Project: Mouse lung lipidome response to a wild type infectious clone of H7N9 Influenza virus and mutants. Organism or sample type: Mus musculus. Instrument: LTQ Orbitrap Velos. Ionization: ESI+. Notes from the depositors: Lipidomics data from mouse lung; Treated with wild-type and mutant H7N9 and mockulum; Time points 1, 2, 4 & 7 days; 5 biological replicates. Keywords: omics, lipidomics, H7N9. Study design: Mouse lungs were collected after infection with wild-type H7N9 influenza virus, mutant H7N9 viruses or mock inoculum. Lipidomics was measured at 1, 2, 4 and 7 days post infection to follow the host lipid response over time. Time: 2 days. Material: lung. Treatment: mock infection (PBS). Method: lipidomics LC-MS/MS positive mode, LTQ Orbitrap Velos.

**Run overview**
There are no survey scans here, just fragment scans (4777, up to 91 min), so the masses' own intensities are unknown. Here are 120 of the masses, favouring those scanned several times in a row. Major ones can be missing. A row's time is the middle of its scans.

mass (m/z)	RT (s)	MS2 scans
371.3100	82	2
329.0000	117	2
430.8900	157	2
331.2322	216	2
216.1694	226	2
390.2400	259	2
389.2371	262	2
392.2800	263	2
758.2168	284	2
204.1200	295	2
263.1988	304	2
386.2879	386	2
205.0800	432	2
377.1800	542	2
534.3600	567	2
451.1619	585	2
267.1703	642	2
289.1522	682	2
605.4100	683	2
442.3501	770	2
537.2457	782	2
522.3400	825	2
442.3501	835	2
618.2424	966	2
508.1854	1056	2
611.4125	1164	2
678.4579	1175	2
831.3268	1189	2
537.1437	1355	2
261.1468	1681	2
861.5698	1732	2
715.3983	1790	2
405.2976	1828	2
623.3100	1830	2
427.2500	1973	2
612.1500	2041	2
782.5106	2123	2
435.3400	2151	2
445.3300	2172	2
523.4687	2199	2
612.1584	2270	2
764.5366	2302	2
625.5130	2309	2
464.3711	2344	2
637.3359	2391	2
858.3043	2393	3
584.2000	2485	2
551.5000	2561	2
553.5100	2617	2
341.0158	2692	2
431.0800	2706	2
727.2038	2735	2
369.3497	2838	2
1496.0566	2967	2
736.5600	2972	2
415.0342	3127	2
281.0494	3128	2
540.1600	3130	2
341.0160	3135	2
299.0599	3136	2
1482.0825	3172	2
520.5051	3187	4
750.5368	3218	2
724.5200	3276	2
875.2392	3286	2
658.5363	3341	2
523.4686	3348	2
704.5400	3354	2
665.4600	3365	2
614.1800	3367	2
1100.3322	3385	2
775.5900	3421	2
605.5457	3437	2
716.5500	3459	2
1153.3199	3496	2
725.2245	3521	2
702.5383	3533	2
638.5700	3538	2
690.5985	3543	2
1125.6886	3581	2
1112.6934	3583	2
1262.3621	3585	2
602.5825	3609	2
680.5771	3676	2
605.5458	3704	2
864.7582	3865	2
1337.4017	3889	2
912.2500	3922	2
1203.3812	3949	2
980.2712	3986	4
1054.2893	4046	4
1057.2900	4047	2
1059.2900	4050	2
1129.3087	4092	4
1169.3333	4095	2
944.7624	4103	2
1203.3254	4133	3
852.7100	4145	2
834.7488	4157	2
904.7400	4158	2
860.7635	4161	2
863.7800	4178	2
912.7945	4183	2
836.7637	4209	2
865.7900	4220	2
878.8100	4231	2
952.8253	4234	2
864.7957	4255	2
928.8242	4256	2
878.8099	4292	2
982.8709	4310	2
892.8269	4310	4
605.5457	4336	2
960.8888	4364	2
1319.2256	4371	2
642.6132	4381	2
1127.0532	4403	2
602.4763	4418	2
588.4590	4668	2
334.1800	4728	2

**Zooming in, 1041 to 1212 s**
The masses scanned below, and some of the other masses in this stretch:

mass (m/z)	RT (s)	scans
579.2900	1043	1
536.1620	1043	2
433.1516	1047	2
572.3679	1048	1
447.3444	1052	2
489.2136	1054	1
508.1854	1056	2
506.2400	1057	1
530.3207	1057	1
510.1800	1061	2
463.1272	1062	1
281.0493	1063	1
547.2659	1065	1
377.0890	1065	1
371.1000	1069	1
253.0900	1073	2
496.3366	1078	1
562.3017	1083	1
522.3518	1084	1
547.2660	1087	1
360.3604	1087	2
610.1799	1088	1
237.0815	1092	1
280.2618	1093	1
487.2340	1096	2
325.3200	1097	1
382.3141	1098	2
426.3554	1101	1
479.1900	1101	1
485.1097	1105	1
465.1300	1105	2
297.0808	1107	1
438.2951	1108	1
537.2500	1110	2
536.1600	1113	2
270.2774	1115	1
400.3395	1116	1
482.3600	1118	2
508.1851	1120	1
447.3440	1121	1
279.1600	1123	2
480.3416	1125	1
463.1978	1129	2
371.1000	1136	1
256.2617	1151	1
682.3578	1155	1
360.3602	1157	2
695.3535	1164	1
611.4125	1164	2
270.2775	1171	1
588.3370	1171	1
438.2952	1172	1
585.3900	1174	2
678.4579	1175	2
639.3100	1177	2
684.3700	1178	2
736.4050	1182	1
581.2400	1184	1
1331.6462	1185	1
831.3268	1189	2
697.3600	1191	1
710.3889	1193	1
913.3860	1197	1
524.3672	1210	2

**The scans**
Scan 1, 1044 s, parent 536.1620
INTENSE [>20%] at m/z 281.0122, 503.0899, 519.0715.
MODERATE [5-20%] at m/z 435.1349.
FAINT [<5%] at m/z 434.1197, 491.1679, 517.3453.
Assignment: Reads as siloxane background ion. A better scan would help confirm this. Estimated probability 0.93.

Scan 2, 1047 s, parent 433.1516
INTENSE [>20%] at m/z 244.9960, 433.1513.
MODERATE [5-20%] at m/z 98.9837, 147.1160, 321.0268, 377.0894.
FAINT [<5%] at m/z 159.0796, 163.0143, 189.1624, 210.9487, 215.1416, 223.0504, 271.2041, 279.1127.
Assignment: Neutral losses: C4H8 to 377.0894. Small ions: 147.1160 C11H15+.

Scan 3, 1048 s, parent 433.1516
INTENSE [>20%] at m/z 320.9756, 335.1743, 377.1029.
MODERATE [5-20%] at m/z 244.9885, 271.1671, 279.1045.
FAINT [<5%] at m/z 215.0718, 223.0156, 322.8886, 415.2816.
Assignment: Ion formula probably C20H23ClFN6O2+. Estimated probability 0.53.
Chance of each structure for C20H22ClFN6O2 [M+H]+:
Parsaclisib, CCOc1c(C(C)n2nc(C)c3c(N)ncnc32)cc(Cl)c(F)c1C1CNC(=O)C1: 46%
something else: 54%
Peak formulas, by exact mass:
215.0718: C11H8FN4+
279.1045: C15H17ClFN2+ (loss of C5H6N4O2)
335.1743: C16H22FN5O2+•
377.1029: C17H17ClFN5O2+•

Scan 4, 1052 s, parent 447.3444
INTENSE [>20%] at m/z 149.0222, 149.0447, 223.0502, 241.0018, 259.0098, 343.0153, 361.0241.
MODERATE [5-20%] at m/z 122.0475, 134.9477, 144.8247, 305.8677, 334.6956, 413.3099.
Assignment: [M+H]+ of C28H46O4; a weak lead is Didecyl phthalate, CCCCCCCCCCOC(=O)c1ccccc1C(=O)OCCCCCCCCCC or something close to it.

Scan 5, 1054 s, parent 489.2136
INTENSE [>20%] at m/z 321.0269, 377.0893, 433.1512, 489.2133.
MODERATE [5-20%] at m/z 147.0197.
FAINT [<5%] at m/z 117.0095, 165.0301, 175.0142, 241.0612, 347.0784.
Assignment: Neutral losses: C4H8 to 433.1512. Candidate ion formulas, none certain: C28H35NaO4P+, score 0.10.

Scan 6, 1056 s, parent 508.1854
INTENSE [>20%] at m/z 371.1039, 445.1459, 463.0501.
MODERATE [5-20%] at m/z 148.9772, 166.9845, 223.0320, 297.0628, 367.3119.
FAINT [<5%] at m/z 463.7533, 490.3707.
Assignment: Reads as siloxane background ion. A better scan would help confirm this. Estimated probability 0.93.

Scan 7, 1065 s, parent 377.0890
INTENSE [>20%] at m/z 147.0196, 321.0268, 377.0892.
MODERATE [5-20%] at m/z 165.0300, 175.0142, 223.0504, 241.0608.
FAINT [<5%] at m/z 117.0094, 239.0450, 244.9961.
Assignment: Reads as metal adduct ion. Estimated probability 0.66.

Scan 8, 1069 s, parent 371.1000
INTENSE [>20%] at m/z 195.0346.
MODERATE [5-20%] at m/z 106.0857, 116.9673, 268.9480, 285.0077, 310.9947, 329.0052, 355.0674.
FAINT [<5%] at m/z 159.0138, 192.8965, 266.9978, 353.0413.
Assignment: Reads as siloxane background ion. A better scan would help confirm this. Estimated probability 0.90.

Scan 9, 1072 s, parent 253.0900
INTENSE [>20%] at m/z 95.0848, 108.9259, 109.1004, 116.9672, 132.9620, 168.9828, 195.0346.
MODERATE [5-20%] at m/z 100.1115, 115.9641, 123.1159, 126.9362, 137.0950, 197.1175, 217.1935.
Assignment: Small ions: 123.1159 C9H15+, 109.1004 C8H13+, 95.0848 C7H11+.

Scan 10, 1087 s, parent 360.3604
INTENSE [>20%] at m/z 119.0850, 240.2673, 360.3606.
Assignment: [M]+ of C25H46N; a weak lead is (4-ethylphenyl)methyl-dimethyl-tetradecylazanium, CCCCCCCCCCCCCC[N+](C)(C)Cc1ccc(CC)cc1 or something close to it. Estimated probability 0.52. Likely class: Benzene and substituted derivatives.
Chance of each structure for C25H46N [M]+:
(4-ethylphenyl)methyl-dimethyl-tetradecylazanium, CCCCCCCCCCCCCC[N+](C)(C)Cc1ccc(CC)cc1: 37%
something else: 63%
Peak formulas, by exact mass:
119.0850: C9H11+
240.2673: C16H34N+ (loss of C9H12)
360.3606: C25H46N+ (precursor)

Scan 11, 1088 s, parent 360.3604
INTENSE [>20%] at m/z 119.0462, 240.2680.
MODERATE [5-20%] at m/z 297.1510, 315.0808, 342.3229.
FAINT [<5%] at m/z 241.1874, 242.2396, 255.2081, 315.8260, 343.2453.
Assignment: [M]+ of C25H46N; a weak lead is (4-ethylphenyl)methyl-dimethyl-tetradecylazanium, CCCCCCCCCCCCCC[N+](C)(C)Cc1ccc(CC)cc1 or something close to it. Estimated probability 0.56. Likely class: Benzene and substituted derivatives. A better scan would help confirm this.
Peak formulas, by exact mass:
240.2680: C16H34N+ (loss of C9H12)

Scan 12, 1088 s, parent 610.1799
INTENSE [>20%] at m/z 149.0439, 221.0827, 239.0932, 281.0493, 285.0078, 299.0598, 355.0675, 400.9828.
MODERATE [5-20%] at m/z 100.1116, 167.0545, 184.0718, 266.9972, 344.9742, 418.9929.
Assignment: Small ions: 149.0439 C5H9O5+, 100.1116 C6H14N+.

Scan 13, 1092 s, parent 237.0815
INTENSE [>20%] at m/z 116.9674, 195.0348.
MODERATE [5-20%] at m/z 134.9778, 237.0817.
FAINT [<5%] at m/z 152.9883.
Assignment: Reads as inorganic or metal-containing ion. Estimated probability 0.93.

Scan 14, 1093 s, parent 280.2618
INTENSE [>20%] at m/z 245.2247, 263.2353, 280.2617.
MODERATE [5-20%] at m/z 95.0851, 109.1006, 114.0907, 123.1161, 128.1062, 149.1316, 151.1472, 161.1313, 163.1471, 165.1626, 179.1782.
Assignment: Tentatively the lipid FA 18:2 amide (C18H33NO, [M+H]+). Estimated probability 0.69.
Peak formulas, by exact mass:
95.0851: C7H11+ (loss of C11H23NO)
109.1006: C8H13+ (loss of C10H21NO)
114.0907: C6H12NO+ (loss of C12H22)
123.1161: C9H15+ (loss of C9H19NO)
128.1062: C7H14NO+ (loss of C11H20)
149.1316: C11H17+ (loss of C7H17NO)
151.1472: C11H19+ (loss of C7H15NO)
163.1471: C12H19+ (loss of C6H15NO)
165.1626: C12H21+ (loss of C6H13NO)
179.1782: C13H23+ (loss of C5H11NO)
245.2247: C18H29+ (loss of H2O + NH3)
263.2353: C18H31O+ (loss of NH3)
280.2617: C18H34NO+ (precursor)

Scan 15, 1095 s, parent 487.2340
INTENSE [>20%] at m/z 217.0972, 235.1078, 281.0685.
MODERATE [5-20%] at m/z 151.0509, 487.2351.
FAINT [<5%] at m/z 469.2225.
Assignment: Candidate ion formulas, none certain: C24H41O6P2+, score 0.82. Top candidate: [M+H]+ of C24H40O6P2. If C24H41O6P2+: fragment formulas: 281.0685 C10H19O5P2+, 217.0972 C10H18O3P+, 151.0509 C5H12O3P+.

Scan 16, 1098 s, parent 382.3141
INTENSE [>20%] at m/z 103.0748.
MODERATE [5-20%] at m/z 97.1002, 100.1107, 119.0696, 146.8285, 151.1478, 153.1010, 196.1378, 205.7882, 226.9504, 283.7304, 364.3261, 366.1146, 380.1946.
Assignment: Small ions: 151.1478 C11H19+, 119.0696 C5H11O3+, 103.0748 C5H11O2+, 97.1002 C7H13+.

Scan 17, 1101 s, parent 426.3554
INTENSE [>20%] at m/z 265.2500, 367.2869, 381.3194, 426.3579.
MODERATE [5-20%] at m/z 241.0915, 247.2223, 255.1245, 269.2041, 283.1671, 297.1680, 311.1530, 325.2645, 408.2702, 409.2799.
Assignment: Ion formula probably C25H48NO4+.

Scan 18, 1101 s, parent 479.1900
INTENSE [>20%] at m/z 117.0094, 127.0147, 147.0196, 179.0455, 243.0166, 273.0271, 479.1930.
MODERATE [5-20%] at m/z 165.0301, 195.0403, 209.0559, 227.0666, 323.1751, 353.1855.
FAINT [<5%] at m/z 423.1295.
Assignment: Likely formula C21H36O8P2 ([M+H]+, ion C21H37O8P2+). Estimated probability 0.81.
Chance of each structure for C21H36O8P2 [M+H]+:
COP(=O)(OC)OCC1(CO)COP(Oc2ccc(C(C)(C)C)cc2C(C)(C)C)OC1 (in silico): 13%
something else: 87%
Peak formulas, by exact mass:
127.0147: C2H8O4P+
147.0196: C5H8O3P+
165.0301: C5H10O4P+
179.0455: C6H12O4P+
195.0403: C6H12O5P+
209.0559: C7H14O5P+
243.0166: C6H13O6P2+
273.0271: C7H15O7P2+
323.1751: C18H28O3P+ (loss of C3H9O5P)
353.1855: C19H30O4P+ (loss of C2H7O4P)
479.1930: C21H37O8P2+ (precursor)

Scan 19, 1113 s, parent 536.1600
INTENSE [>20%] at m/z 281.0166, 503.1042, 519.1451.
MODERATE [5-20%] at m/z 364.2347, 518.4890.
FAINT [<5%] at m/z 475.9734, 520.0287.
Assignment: Reads as siloxane background ion. A better scan would help confirm this. Estimated probability 0.93.

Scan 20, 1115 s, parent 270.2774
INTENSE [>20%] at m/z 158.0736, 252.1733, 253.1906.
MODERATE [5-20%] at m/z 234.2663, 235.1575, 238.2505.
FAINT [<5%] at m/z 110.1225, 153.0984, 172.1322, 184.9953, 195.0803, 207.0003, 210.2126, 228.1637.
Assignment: Ion formula probably C17H36NO+. Some main peaks are unassigned, so the spectrum may be mixed.

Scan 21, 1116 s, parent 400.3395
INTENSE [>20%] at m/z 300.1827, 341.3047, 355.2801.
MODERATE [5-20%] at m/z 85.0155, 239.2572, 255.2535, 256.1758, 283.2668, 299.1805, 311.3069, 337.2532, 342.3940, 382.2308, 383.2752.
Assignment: The ion is C23H46NO4+. Some main peaks are unassigned, so the spectrum may be mixed.

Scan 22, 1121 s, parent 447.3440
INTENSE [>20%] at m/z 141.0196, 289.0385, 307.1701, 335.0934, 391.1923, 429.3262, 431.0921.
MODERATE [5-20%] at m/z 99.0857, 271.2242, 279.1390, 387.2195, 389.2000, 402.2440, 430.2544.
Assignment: Ion formula probably C28H47O4+. A better scan would help confirm this. Some main peaks are unassigned, so the spectrum may be mixed.

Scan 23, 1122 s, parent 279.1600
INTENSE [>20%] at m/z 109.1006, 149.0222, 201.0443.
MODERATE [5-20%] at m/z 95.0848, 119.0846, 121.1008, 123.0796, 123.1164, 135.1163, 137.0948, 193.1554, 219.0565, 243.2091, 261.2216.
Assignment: Small ions: 135.1163 C10H15+, 123.1164 C9H15+, 123.0796 C8H11O+, 121.1008 C9H13+, 119.0846 C9H11+, 109.1006 C8H13+, 95.0848 C7H11+. Candidate ion formulas, none certain: C13H27O4S+, score 0.41.

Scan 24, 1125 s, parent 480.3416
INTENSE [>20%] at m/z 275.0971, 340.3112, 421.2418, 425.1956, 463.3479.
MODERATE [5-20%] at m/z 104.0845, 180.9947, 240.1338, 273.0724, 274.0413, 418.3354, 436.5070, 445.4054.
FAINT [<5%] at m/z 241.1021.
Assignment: Ion formula probably C24H51NO6P+. A better scan would help confirm this. Some main peaks are unassigned, so the spectrum may be mixed.

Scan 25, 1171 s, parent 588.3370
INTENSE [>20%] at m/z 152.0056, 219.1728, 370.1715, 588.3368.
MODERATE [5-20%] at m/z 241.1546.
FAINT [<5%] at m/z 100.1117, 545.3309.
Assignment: [M+Na]+ of C33H47N3O5; best candidate, uncertain: CC(C)(C)c1cc(Cn2c(=O)[nH]c(=O)n(Cc3cc(C(C)(C)C)c(O)c(C(C)(C)C)c3)c2=O)cc(C(C)(C)C)c1O. Estimated probability 0.64. Likely class: Benzene and substituted derivatives.
Chance of each structure for C33H47N3O5 [M+Na]+:
CC(C)(C)c1cc(Cn2c(=O)[nH]c(=O)n(Cc3cc(C(C)(C)C)c(O)c(C(C)(C)C)c3)c2=O)cc(C(C)(C)C)c1O: 64%
something else: 36%
Peak formulas, by exact mass:
152.0056: C3H3N3NaO3+
219.1728: C15H23O+
241.1546: C15H22NaO+
370.1715: C18H25N3NaO4+
588.3368: C33H47N3NaO5+ (precursor)

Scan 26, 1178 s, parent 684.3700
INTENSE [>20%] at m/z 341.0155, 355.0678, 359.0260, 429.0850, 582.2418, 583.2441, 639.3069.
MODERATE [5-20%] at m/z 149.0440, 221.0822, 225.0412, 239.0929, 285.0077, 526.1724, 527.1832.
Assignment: Reads as siloxane background ion. Estimated probability 0.95.

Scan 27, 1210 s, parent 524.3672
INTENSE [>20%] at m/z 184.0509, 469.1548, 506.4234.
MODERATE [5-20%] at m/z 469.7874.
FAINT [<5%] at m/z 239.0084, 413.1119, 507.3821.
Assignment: Ion formula probably C26H55NO7P+. Some main peaks are unassigned, so the spectrum may be mixed.

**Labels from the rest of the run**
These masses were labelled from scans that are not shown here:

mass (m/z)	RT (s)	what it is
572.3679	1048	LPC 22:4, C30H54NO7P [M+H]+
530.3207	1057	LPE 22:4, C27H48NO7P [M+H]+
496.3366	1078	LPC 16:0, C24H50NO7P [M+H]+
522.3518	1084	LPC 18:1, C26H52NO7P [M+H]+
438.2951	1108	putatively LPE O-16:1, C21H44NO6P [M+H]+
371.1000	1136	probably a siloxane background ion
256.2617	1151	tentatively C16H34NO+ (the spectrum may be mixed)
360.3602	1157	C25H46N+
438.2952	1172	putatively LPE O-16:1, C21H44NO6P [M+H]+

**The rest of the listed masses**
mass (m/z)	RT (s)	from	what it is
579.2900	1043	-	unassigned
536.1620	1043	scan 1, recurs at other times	probably a siloxane background ion (perhaps background, or a peak's tail)
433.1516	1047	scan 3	tentatively C20H23ClFN6O2+
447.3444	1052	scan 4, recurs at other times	tentatively Didecyl phthalate or an isomer, C28H46O4 [M+H]+, usually a lab contaminant (perhaps background, or a peak's tail)
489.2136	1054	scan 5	unassigned
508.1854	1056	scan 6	probably a siloxane background ion
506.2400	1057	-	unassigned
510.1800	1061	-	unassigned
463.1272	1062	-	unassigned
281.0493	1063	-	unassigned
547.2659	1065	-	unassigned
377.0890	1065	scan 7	probably a metal adduct ion
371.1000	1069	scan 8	probably a siloxane background ion
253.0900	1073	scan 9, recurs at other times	unassigned (perhaps background, or a peak's tail)
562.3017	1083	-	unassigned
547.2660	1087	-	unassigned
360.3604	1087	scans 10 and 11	tentatively (4-ethylphenyl)methyl-dimethyl-tetradecylazanium or an isomer, C25H46N [M]+, usually a lab contaminant
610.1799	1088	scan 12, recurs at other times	unassigned (perhaps background, or a peak's tail)
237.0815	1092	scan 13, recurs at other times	probably an inorganic or metal-containing ion (perhaps background, or a peak's tail)
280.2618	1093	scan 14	tentatively FA 18:2 amide, C18H33NO [M+H]+
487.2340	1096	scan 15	unassigned
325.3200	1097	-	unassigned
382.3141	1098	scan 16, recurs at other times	unassigned (perhaps background, or a peak's tail)
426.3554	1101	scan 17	tentatively C25H48NO4+
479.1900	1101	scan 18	probably C21H36O8P2 [M+H]+
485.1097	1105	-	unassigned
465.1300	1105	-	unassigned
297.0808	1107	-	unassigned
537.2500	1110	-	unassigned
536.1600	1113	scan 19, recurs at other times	probably a siloxane background ion (perhaps background, or a peak's tail)
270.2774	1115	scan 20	tentatively C17H36NO+ (the spectrum may be mixed)
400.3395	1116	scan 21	probably C23H46NO4+ (the spectrum may be mixed)
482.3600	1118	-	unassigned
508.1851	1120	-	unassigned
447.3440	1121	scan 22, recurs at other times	tentatively C28H47O4+ (the spectrum may be mixed) (perhaps background, or a peak's tail)
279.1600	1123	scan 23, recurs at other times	unassigned (perhaps background, or a peak's tail)
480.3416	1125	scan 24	tentatively C24H51NO6P+ (the spectrum may be mixed)
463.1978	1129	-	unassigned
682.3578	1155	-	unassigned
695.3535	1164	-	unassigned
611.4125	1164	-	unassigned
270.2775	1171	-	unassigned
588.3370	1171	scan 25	tentatively CC(C)(C)c1cc(Cn2c(=O)[nH]c(=O)n(Cc3cc(C(C)(C)C)c(O)c(C(C)(C)C)c3)c2=O)cc(C(C)(C)C)c1O, C33H47N3O5 [M+Na]+, usually a lab contaminant
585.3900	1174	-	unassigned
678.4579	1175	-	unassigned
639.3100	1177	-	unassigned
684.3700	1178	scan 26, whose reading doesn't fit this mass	unassigned
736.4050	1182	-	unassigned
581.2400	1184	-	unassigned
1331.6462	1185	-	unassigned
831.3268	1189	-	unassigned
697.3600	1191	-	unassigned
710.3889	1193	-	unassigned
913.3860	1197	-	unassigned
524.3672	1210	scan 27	tentatively C26H55NO7P+ (the spectrum may be mixed)